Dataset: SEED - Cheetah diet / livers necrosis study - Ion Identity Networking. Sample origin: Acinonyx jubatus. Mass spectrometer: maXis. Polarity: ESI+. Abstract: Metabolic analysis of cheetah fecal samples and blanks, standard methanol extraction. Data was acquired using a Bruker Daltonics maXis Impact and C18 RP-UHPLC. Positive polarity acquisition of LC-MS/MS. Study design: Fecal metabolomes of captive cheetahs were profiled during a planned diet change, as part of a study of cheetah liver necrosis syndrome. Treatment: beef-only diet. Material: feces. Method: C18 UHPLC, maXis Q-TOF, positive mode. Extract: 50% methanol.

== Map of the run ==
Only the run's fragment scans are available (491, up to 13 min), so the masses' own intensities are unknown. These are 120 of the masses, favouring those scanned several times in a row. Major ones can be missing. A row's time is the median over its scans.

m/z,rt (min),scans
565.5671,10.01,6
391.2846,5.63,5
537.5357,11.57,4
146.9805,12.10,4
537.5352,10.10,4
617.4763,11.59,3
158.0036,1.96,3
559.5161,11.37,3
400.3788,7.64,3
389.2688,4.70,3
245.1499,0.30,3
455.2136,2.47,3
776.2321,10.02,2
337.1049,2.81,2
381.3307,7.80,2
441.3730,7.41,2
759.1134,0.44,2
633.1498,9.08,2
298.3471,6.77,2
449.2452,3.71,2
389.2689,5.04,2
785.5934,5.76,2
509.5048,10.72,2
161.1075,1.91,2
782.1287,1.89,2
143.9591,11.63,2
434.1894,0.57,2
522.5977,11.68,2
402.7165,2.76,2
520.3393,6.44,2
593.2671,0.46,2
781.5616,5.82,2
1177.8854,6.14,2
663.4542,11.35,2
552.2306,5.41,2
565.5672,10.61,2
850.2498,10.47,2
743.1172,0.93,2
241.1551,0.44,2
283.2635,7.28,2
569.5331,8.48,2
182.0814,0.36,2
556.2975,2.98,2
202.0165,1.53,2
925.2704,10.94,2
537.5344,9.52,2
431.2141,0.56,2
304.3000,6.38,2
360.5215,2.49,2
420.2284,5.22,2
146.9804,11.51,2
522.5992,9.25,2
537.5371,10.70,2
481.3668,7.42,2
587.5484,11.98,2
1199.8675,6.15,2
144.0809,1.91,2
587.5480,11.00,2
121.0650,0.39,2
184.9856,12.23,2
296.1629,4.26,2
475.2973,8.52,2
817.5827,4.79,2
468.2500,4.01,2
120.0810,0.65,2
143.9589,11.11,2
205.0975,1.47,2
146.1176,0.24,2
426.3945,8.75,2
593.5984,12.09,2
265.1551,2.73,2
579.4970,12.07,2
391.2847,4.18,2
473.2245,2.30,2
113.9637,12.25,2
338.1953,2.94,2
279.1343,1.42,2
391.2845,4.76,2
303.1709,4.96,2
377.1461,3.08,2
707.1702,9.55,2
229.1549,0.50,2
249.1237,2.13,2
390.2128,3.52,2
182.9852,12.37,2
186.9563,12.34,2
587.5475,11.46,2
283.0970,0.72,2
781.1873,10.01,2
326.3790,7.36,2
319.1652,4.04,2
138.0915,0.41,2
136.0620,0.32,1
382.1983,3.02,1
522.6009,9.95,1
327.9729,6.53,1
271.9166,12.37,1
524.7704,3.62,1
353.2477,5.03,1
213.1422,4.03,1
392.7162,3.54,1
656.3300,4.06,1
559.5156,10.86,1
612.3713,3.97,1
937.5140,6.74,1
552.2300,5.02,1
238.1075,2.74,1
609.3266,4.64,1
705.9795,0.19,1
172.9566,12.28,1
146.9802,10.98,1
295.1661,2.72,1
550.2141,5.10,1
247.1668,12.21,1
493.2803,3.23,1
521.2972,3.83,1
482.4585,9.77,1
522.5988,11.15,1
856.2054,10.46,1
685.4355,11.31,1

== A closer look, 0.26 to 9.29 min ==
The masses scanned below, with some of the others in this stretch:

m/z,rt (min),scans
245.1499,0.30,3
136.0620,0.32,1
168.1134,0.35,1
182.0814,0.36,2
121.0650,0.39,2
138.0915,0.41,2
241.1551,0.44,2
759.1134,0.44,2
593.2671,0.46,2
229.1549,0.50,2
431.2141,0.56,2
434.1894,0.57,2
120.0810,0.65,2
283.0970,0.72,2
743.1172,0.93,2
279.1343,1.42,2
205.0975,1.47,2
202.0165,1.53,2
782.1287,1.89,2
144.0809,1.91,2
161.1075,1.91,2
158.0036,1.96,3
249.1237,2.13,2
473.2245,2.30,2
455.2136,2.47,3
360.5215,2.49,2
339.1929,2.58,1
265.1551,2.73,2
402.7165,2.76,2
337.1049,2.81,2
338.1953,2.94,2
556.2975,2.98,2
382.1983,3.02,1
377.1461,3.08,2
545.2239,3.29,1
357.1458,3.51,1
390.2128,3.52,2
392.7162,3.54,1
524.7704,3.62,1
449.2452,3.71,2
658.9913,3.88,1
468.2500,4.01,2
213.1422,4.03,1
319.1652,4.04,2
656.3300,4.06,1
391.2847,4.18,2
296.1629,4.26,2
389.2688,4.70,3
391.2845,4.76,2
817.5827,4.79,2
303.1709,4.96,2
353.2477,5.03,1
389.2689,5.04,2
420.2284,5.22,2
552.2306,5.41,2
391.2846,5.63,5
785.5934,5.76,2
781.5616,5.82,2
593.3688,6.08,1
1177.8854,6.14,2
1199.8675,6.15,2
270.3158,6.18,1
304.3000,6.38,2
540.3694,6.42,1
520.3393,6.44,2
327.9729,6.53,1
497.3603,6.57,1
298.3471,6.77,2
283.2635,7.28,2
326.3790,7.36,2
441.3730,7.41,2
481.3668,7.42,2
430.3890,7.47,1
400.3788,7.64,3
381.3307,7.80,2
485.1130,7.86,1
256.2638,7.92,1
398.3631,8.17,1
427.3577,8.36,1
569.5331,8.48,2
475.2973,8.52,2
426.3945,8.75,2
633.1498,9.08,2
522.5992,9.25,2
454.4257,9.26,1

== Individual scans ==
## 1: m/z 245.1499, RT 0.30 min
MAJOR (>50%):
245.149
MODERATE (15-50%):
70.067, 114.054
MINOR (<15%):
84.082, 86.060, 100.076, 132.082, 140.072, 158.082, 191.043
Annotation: Ion formula C11H21N2O4+; adduct and structure open. This scan alone may not settle the call.

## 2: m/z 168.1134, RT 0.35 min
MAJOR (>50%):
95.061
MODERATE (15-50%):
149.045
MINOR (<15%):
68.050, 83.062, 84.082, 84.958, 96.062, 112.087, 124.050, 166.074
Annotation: Tentative composition C8H14N3O+. This spectrum alone may not be enough to confirm it.
Annotated peaks:
- 68.050 C4H6N+
- 95.061 C5H7N2+ (loss of C3H7NO)
- 112.087 C5H10N3+ (loss of C3H4O)
- 124.050 C5H6N3O+ (loss of C3H8)

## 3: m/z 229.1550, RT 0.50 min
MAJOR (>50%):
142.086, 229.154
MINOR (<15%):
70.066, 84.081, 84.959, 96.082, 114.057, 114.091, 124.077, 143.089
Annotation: [M]+ of C11H21N2O3; best candidate, uncertain: Tmap, CC(C(=O)N1CCCC1C(=O)[O-])[N+](C)(C)C.
Candidates, with the chance of each:
- Tmap, CC(C(=O)N1CCCC1C(=O)[O-])[N+](C)(C)C as [M]+ 0.65
- C[N+](C)(C)CCC(=O)N1CCCC1C(=O)O as [M]+ (in silico) 0.03
- none of these 0.32
Annotated peaks:
- 70.066 C4H8N+
- 84.081 C5H10N+
- 114.091 C6H12NO+
- 124.077 C7H10NO+
- 142.086 C7H12NO2+ (loss of C4H9NO)
- 229.154 C11H21N2O3+ precursor

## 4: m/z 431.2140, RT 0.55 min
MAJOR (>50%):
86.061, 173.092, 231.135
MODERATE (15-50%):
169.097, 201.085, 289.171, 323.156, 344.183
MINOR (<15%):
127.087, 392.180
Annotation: C18H31N4O8+; most likely C18H30N4O8 as [M+H]+. No structure assigned.
Candidates for C18H30N4O8 [M+H]+, with the chance of each:
- CC(C)C(NC(=O)C1CC(O)CN1C(=O)C1CC(O)CN1C(=O)C(N)CO)C(=O)O (in silico) 0.18
- none of these 0.82
Annotated peaks:
- 86.061 C4H8NO+
- 127.087 C6H11N2O+
- 169.097 C8H13N2O2+
- 173.092 C7H13N2O3+
- 231.135 C10H19N2O4+
- 323.156 C11H23N4O7+
- 344.183 C15H26N3O6+ (loss of C3H5NO2)

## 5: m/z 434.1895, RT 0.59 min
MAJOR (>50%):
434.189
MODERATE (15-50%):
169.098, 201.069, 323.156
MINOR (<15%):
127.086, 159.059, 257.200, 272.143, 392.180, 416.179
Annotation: C17H32N5O4S2+; most likely C17H31N5O4S2 as [M+H]+. No structure assigned.
Annotated peaks:
- 127.086 C6H11N2O+
- 159.059 C6H11N2OS+
- 169.098 C8H13N2O2+
- 272.143 C12H22N3O2S+
- 392.180 C15H30N5O3S2+ (loss of C2H2O)
- 416.179 C17H30N5O3S2+ (loss of H2O)
- 434.189 C17H32N5O4S2+ precursor

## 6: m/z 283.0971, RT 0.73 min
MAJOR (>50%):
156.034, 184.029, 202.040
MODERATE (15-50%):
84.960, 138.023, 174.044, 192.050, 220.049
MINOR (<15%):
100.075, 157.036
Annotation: Probably not a sample metabolite as such: calcium adduct ion, CaC11H19N2O4+.

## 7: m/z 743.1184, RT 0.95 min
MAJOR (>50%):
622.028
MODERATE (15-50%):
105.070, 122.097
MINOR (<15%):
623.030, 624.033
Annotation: Low-mass fragments fit 122.097 C8H12N+, 105.070 C8H9+.

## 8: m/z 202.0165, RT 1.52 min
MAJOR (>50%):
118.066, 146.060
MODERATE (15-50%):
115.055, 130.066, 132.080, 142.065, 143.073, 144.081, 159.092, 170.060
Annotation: Not annotated.

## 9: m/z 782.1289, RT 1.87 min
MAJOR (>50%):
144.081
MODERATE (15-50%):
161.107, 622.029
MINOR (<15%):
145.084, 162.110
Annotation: Low-mass fragments fit 161.107 C10H13N2+, 144.081 C10H10N+.

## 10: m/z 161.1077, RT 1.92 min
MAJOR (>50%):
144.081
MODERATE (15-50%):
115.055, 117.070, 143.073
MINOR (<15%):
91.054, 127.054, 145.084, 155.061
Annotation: Likely Tryptamine, NCCc1c[nH]c2ccccc12 (C10H12N2, [M+H]+). Likely class: Indoles and derivatives.
Candidates for C10H12N2 [M+H]+, with the chance of each:
- Tryptamine, NCCc1c[nH]c2ccccc12 0.83
- none of these 0.17
Annotated peaks:
- 91.054 C7H7+ (loss of C3H6N2)
- 115.055 C9H7+ (loss of CH6N2)
- 117.070 C9H9+ (loss of CH4N2)
- 143.073 C10H9N+•
- 144.081 C10H10N+ (loss of NH3)

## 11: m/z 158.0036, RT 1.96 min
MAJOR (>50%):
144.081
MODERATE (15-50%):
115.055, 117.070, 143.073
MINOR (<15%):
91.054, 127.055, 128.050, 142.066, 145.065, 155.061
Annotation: No confident match or formula.

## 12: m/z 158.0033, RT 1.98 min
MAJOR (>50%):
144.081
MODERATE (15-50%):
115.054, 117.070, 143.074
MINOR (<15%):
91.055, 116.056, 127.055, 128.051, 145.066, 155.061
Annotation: No confident match or formula.

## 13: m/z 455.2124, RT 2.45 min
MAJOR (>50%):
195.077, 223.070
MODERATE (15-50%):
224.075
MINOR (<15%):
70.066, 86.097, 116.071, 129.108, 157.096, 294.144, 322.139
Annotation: Low-mass fragments fit 116.071 C5H10NO2+, 86.097 C5H12N+.

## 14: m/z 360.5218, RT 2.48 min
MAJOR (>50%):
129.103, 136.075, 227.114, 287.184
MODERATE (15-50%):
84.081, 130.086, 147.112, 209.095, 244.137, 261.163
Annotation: Low-mass fragments fit 147.112 C6H15N2O2+, 130.086 C6H12NO2+, 129.103 C6H13N2O+, 84.081 C5H10N+. Commonly read as 84.081 (lysine or pipecolate immonium), though other structures fit.

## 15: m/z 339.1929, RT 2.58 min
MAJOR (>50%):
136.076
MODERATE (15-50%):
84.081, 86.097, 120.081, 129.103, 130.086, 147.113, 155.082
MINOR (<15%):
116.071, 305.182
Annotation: Tentative composition C17H27N2O5+.
Annotated peaks:
- 84.081 C5H10N+
- 86.097 C5H12N+
- 116.071 C5H10NO2+
- 120.081 C8H10N+
- 129.103 C6H13N2O+
- 130.086 C6H12NO2+
- 136.076 C8H10NO+
- 147.113 C6H15N2O2+
- 155.082 C7H11N2O2+

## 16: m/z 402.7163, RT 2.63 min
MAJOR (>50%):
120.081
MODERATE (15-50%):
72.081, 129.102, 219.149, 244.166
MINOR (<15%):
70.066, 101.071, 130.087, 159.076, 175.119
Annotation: Low-mass fragments fit 159.076 C6H11N2O3+, 120.081 C8H10N+, 101.071 C4H9N2O+, 72.081 C4H10N+, 70.066 C4H8N+. Commonly read as 120.081 (phenylalanine immonium), though other structures fit.

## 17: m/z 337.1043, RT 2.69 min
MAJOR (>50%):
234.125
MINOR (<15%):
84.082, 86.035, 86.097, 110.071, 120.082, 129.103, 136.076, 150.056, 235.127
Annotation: Low-mass fragments fit 136.076 C8H10NO+, 110.071 C5H8N3+, 86.097 C5H12N+.

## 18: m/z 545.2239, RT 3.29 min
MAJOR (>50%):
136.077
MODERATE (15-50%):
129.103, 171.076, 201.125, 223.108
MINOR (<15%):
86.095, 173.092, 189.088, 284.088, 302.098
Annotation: Low-mass fragments fit 173.092 C7H13N2O3+, 129.103 C6H13N2O+.

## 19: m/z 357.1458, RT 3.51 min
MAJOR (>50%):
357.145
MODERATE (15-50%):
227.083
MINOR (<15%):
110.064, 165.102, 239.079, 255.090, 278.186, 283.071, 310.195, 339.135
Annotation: Mass differences fit H2O to 339.135. Low-mass fragments fit 165.102 C9H13N2O+. Candidate ion formulas, none certain: C19H21N2O5+, score 0.36.

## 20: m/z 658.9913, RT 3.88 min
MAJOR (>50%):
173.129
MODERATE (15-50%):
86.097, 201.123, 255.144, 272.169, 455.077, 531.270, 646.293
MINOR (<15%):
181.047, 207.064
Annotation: Low-mass fragments fit 173.129 C8H17N2O2+.

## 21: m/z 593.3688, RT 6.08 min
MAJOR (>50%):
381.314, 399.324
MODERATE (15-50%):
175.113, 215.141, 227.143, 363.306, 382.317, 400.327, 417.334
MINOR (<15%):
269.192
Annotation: Tentative composition C33H53O9+. This ion alone may not settle the call.

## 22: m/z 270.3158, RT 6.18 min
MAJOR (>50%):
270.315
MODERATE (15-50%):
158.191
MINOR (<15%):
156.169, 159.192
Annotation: Likely Dimethyldioctylammonium, CCCCCCCC[N+](C)(C)CCCCCCCC (C18H40N, [M]+). Likely class: Organonitrogen compounds.
Candidates for C18H40N [M]+, with the chance of each:
- Dimethyldioctylammonium, CCCCCCCC[N+](C)(C)CCCCCCCC 0.82
- none of these 0.18
Annotated peaks:
- 158.191 C10H24N+
- 270.315 C18H40N+ precursor

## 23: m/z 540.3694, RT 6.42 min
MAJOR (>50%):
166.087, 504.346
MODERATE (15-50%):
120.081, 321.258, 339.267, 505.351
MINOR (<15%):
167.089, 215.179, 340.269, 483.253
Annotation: Likely Phe-DCA, CC(CCC(=O)NC(Cc1ccccc1)C(=O)O)C1CCC2C3CCC4CC(O)CCC4(C)C3CC(O)C12C (C33H49NO5, [M+H]+). Likely class: Steroids and steroid derivatives.
Candidates for C33H49NO5 [M+H]+, with the chance of each:
- Phe-DCA, CC(CCC(=O)NC(Cc1ccccc1)C(=O)O)C1CCC2C3CCC4CC(O)CCC4(C)C3CC(O)C12C 0.71
- Phenylalanine conjugated chenodeoxycholic acid, CC(CCC(=O)NC(Cc1ccccc1)C(=O)O)C1CCC2C3C(O)CC4CC(O)CCC4(C)C3CCC12C 0.04
- none of these 0.25
Annotated peaks:
- 120.081 C8H10N+ phenylalanine immonium
- 166.087 C9H12NO2+ (piece *NC(Cc1ccccc1)C(=O)O)
- 215.179 C16H23+
- 321.258 C24H33+
- 504.346 C33H46NO3+ (loss of 2 H2O)

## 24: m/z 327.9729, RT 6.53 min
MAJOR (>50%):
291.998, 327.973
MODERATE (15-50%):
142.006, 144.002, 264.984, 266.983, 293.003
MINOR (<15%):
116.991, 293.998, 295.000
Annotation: C9H6Cl2F6NO+; most likely C9H5Cl2F6NO as [M+H]+. No structure assigned.

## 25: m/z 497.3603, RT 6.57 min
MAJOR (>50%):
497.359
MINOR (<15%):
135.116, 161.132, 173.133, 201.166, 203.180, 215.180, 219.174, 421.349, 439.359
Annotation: Tentative composition C30H50NaO4+. This scan alone may not settle the call.
Annotated peaks:
- 135.116 C10H15+
- 161.132 C12H17+
- 173.133 C13H17+
- 203.180 C15H23+
- 215.180 C16H23+
- 219.174 C15H23O+
- 439.359 C30H47O2+
- 497.359 C30H50NaO4+ precursor

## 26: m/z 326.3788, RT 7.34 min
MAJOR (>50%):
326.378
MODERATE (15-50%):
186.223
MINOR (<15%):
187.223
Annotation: Ion formula C22H48N+; adduct and structure open. This scan alone may not settle the call.

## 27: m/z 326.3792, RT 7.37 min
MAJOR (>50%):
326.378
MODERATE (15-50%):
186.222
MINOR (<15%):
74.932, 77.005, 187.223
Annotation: [M]+ of C22H48N; a weak lead is Didecyl-dimethylammonium, CCCCCCCCCC[N+](C)(C)CCCCCCCCCC or something close to it.
Annotated peaks:
- 186.222 C12H28N+
- 326.378 C22H48N+ precursor

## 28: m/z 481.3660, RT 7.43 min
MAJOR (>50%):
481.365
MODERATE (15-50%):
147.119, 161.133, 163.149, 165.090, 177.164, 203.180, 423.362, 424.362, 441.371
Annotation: C30H50NaO3+; most likely C30H50O3 as [M+Na]+. No structure assigned.
Annotated peaks:
- 161.133 C12H17+
- 163.149 C12H19+
- 165.090 C10H13O2+
- 177.164 C13H21+
- 203.180 C15H23+
- 481.365 C30H50NaO3+ precursor

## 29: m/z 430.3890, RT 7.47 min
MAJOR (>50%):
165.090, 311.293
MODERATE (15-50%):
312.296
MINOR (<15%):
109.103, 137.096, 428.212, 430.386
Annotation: Ion formula C25H52NO4+; adduct and structure open. This scan alone may not settle the call.

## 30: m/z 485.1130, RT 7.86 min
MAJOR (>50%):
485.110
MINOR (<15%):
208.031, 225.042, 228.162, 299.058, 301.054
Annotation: Tentative composition C23H21F3N2NaO3S+. This ion alone may not settle the call.
Annotated peaks:
- 228.162 C15H20N2+•
- 301.054 C17H8F2N2Na+
- 485.110 C23H21F3N2NaO3S+ precursor

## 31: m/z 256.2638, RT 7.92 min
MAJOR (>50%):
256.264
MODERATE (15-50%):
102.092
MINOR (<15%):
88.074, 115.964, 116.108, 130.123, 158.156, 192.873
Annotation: [M+H]+ of C16H33NO; a weak lead is Palmitamide, CCCCCCCCCCCCCCCC(N)=O or something close to it. This scan alone may not settle the call.
Annotated peaks:
- 102.092 C5H12NO+
- 116.108 C6H14NO+
- 130.123 C7H16NO+
- 256.264 C16H34NO+ precursor

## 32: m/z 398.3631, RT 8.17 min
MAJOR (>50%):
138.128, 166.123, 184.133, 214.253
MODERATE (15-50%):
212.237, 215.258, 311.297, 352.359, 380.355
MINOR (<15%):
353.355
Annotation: C24H48NO3+; most likely C24H47NO3 as [M+H]+. No structure assigned. Likely class: Fatty Acyls.
Candidates for C24H47NO3 [M+H]+, with the chance of each:
- CCCCCCCCCCCCCCNC(=O)CCCCCCCCC(=O)O (in silico) 0.20
- none of these 0.80
Annotated peaks:
- 138.128 C9H16N+
- 166.123 C10H16NO+
- 184.133 C10H18NO2+
- 212.237 C14H30N+
- 214.253 C14H32N+
- 352.359 C23H46NO+ (loss of CH2O2)

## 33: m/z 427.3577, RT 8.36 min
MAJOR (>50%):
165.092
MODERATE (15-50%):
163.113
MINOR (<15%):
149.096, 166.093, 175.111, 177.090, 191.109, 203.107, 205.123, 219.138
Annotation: C29H47O2+; most likely C29H46O2 as [M+H]+. No structure assigned. This scan alone may not settle the call.
Annotated peaks:
- 149.096 C10H13O+
- 163.113 C11H15O+
- 165.092 C10H13O2+
- 175.111 C12H15O+
- 203.107 C13H15O2+
- 205.123 C13H17O2+
- 219.138 C14H19O2+

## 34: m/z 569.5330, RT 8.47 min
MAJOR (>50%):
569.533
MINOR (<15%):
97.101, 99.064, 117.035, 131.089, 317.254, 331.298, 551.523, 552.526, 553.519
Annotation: Likely inorganic or metal-containing ion. This scan alone may not settle the call.

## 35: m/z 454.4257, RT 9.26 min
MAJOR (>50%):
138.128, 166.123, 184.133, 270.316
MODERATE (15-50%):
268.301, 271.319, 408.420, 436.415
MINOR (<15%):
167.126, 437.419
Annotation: [M+H]+ of C28H55NO3; a weak lead is 10-(octadecylamino)-10-oxodecanoic acid, CCCCCCCCCCCCCCCCCCNC(=O)CCCCCCCCC(=O)O or something close to it. Likely class: Fatty Acyls.
Annotated peaks:
- 138.128 C9H16N+
- 166.123 C10H16NO+
- 184.133 C10H18NO2+
- 268.301 C18H38N+
- 270.316 C18H40N+
- 408.420 C27H54NO+ (loss of CH2O2)
- 436.415 C28H54NO2+ (loss of H2O)

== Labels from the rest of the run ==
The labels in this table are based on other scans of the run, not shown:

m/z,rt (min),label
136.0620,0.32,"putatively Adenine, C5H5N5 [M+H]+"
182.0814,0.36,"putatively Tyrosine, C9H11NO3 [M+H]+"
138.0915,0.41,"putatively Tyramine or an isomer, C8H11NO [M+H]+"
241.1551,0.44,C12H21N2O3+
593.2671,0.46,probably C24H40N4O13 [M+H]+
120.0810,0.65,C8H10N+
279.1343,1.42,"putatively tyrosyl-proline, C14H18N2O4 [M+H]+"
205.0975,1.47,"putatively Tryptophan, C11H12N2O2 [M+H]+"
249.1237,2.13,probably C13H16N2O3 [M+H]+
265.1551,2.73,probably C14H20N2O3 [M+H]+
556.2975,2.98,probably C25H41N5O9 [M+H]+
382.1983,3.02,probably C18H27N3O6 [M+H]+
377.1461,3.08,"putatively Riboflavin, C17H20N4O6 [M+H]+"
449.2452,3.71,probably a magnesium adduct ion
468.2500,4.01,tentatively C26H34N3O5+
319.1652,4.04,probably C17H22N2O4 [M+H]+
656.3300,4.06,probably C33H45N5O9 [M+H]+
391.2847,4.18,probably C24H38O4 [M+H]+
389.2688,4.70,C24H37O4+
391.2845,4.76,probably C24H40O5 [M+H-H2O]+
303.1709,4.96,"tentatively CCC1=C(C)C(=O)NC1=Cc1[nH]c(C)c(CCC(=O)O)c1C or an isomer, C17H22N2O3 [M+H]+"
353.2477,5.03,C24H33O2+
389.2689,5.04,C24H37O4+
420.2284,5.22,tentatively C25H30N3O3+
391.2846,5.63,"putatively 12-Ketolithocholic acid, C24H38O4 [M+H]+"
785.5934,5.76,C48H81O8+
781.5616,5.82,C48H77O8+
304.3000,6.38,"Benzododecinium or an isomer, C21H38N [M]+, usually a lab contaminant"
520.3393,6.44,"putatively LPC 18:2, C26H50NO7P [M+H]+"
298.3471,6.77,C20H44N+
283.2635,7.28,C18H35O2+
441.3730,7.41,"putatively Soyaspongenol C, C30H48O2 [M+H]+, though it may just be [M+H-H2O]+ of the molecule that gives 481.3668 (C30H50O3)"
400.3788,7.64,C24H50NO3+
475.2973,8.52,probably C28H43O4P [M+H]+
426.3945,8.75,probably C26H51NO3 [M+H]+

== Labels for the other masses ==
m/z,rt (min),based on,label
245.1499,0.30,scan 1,probably C11H21N2O4+
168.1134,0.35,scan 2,tentatively C8H14N3O+
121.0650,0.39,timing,probably [M+H-NH3]+ of the molecule that gives 138.0915 (putatively Tyramine or an isomer)
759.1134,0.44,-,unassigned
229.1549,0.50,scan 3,"tentatively Tmap, C11H21N2O3 [M]+"
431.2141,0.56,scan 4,probably C18H30N4O8 [M+H]+
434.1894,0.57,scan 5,probably C17H31N5O4S2 [M+H]+
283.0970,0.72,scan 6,probably a calcium adduct ion
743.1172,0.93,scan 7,unassigned
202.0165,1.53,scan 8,unassigned
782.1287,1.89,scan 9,unassigned
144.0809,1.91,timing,probably [M+H-NH3]+ of the molecule that gives 161.1075 (likely Tryptamine)
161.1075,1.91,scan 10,"likely Tryptamine, C10H12N2 [M+H]+"
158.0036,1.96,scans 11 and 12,unassigned
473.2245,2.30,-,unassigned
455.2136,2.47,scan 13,unassigned
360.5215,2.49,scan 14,unassigned
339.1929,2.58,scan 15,tentatively C17H27N2O5+
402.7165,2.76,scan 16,unassigned
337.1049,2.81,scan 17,unassigned
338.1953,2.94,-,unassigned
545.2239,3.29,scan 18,unassigned
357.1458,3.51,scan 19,unassigned
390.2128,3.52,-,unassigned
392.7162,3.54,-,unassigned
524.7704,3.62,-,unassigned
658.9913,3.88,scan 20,unassigned
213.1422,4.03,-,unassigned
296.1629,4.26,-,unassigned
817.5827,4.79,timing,probably [2M+H]+ of the molecule that gives 391.2845 (C24H40O5)
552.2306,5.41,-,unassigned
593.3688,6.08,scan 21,tentatively C33H53O9+
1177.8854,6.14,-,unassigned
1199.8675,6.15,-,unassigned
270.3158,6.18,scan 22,"likely Dimethyldioctylammonium, C18H40N [M]+, usually a lab contaminant"
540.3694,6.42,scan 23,"likely Phe-DCA, C33H49NO5 [M+H]+"
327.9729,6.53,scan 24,probably C9H5Cl2F6NO [M+H]+
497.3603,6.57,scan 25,tentatively C30H50NaO4+
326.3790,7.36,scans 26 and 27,"tentatively Didecyl-dimethylammonium or an isomer, C22H48N [M]+, usually a lab contaminant"
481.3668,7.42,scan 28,probably C30H50O3 [M+Na]+
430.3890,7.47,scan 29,probably C25H52NO4+
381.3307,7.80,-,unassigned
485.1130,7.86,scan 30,tentatively C23H21F3N2NaO3S+
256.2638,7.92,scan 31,"tentatively Palmitamide or an isomer, C16H33NO [M+H]+, usually a lab contaminant"
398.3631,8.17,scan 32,probably C24H47NO3 [M+H]+
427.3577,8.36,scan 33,probably C29H46O2 [M+H]+
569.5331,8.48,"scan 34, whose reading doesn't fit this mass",unassigned
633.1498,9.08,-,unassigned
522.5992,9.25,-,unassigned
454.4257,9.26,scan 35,"tentatively 10-(octadecylamino)-10-oxodecanoic acid or an isomer, C28H55NO3 [M+H]+, usually a lab contaminant"

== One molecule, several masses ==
- At 0.41 min, 2 masses probably come from one molecule, putatively Tyramine or an isomer (C8H11NO): 138.0915 [M+H]+ and 121.0650 [M+H-NH3]+.
- At 1.91 min, 2 masses probably come from one molecule, likely Tryptamine (C10H12N2): 161.1075 [M+H]+ and 144.0809 [M+H-NH3]+.
- At 4.76 min, 2 masses probably come from one molecule, C24H40O5: 391.2845 [M+H-H2O]+ and 817.5827 [2M+H]+.